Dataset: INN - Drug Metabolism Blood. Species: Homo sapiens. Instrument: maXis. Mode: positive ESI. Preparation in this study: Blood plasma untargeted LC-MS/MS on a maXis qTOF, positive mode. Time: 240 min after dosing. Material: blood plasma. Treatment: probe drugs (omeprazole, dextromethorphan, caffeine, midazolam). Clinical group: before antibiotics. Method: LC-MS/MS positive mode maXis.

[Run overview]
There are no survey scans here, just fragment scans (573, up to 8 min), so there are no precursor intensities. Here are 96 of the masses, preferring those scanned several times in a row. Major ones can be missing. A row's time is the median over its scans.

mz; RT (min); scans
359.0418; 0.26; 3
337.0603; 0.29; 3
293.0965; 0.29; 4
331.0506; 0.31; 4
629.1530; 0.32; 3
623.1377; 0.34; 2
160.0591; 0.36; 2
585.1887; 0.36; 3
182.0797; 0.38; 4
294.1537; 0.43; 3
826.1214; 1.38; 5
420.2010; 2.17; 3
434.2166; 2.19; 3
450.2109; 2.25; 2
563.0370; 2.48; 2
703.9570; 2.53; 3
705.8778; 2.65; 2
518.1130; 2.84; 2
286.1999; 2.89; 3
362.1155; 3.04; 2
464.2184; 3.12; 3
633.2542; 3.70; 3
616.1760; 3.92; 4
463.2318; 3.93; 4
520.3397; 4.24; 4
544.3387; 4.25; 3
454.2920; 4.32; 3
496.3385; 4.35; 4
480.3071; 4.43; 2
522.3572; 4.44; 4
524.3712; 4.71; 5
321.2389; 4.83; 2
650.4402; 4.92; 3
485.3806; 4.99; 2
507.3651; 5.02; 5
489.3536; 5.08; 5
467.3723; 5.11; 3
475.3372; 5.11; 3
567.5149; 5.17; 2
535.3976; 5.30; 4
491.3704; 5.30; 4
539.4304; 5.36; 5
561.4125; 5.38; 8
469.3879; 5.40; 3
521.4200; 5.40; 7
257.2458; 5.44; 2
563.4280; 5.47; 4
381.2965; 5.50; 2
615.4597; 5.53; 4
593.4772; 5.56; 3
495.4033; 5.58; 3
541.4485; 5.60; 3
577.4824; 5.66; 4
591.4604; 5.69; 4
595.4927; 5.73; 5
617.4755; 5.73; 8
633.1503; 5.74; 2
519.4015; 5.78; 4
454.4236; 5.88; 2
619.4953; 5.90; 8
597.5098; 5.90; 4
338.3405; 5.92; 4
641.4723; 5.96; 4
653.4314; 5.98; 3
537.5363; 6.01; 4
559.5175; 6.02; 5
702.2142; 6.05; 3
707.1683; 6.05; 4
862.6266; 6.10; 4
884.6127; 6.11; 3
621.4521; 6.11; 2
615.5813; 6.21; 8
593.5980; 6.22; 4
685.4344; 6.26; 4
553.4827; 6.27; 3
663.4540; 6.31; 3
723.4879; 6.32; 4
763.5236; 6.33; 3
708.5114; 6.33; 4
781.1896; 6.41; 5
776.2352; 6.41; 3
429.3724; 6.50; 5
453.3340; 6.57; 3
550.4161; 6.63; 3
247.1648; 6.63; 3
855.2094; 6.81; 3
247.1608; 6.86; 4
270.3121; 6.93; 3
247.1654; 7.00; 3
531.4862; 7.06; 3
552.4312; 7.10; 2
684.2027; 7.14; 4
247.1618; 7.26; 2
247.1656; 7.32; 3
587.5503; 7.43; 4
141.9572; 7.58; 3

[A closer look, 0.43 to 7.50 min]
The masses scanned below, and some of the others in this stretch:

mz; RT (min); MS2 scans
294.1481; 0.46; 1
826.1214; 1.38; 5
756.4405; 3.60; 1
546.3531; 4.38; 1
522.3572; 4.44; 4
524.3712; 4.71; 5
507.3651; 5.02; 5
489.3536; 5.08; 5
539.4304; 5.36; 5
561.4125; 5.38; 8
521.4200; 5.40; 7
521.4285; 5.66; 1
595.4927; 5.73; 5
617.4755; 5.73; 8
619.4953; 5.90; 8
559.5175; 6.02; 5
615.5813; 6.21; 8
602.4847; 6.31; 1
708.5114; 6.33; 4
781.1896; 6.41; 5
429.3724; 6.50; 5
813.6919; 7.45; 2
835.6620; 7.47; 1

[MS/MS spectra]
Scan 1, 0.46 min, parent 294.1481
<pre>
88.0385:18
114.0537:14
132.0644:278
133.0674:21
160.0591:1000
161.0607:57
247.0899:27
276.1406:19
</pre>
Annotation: Tentative formulas, best first: C11H24N3O4S+, score 0.70. If right, neutral C11H23N3O4S, [M+H]+. Assuming C11H24N3O4S+: peaks explained: 160.0591 C6H10NO4+, 132.0644 C5H10NO3+.

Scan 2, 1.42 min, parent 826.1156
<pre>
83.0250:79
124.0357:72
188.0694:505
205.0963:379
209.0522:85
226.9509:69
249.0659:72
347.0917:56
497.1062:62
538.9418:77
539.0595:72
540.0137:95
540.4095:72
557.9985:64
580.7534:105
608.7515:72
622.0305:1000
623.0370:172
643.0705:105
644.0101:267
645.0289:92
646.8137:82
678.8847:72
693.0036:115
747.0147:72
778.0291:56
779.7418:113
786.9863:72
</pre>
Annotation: Neutral losses: C8H13NO5 to 623.0370. Low-mass fragments fit 83.0250 C3H3N2O+.

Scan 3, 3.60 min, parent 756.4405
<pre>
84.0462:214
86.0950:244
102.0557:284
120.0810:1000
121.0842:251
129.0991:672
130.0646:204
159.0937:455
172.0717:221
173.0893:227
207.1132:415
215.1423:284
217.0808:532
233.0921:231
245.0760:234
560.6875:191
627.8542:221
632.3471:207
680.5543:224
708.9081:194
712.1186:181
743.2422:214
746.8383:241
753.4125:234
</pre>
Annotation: Low-mass fragments fit 102.0557 C4H8NO2+, 86.0950 C5H12N+, 84.0462 C4H6NO+. Commonly read as 86.0950 (leucine or isoleucine immonium), 84.0462 (glutamate or glutamine fragment), though other structures fit.

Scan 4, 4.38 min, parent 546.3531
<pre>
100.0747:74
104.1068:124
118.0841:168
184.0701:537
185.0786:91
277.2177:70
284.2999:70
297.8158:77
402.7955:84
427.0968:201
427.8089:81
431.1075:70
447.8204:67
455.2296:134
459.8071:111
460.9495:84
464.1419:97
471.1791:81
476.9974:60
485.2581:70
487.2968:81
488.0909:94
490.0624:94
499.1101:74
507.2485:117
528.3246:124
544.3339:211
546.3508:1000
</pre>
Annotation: Composition C28H53NO7P+; not identified further. This scan alone may not settle the call.

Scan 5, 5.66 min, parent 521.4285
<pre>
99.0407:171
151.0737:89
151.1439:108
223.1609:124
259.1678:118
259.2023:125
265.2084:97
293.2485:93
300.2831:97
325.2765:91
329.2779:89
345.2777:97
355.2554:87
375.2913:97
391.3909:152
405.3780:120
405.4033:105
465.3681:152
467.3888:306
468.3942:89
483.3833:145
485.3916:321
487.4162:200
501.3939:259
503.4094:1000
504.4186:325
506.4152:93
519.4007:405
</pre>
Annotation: Neutral losses: C4H8 to 465.3681.

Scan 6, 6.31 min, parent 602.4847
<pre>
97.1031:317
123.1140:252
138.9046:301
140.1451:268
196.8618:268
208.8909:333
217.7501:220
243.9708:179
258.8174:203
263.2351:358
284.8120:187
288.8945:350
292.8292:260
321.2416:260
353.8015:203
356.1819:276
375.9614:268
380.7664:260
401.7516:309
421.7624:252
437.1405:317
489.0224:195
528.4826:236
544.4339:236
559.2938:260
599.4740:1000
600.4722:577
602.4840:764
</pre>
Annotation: Neutral losses: C2H2O3 to 528.4826. Low-mass fragments fit 140.1451 C9H18N+.

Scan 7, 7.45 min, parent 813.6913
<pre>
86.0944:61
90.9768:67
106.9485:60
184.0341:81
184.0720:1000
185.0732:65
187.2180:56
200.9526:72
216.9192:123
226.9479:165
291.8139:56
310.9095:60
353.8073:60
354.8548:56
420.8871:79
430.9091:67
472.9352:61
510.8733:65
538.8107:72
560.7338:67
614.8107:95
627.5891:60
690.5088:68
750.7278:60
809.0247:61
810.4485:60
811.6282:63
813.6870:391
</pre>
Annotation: Tentatively the lipid SM 42:2;O2 (C47H93N2O6P, [M+H]+). This scan alone may not settle the call. Confidence 0.62.
Fragment ions: 184.0720 = C5H15NO4P+ | 187.2180 = C11H27N2+ | 813.6870 = C47H94N2O6P+ (precursor)

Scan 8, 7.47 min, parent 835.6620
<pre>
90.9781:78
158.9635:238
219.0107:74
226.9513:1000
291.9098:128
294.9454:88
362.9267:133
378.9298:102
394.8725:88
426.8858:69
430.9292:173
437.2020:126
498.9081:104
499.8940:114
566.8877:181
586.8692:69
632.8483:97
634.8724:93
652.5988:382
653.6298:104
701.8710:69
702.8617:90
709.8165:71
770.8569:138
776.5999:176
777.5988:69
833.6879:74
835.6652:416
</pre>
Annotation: Tentative composition C47H93N2NaO6P+. This scan alone may not settle the call. Much of the strong signal is not assigned to this ion.

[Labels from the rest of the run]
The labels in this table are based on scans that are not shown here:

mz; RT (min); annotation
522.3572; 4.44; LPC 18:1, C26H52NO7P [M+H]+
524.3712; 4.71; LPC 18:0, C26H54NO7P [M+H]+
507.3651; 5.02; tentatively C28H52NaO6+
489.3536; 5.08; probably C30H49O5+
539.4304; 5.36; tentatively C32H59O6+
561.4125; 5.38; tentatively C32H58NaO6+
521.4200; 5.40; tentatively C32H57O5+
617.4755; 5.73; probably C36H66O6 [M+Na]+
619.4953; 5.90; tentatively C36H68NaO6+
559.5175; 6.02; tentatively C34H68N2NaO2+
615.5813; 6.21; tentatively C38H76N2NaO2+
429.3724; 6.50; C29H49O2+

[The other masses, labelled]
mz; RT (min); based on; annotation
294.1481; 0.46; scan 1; unknown
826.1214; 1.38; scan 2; unknown
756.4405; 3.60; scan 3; unknown
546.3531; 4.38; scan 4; probably C28H53NO7P+
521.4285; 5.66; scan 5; unknown
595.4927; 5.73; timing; probably [M+H]+ of the molecule that gives 617.4755 (C36H66O6)
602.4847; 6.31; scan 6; unknown
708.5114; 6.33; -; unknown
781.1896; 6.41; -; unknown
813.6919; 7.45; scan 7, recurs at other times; tentatively SM 42:2;O2, C47H93N2O6P [M+H]+ (perhaps background, or a peak's tail)
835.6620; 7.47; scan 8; tentatively C47H93N2NaO6P+ (the spectrum may be mixed)

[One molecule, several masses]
- At 5.73 min, 2 masses probably come from one molecule, C36H66O6: 617.4755 [M+Na]+ and 595.4927 [M+H]+.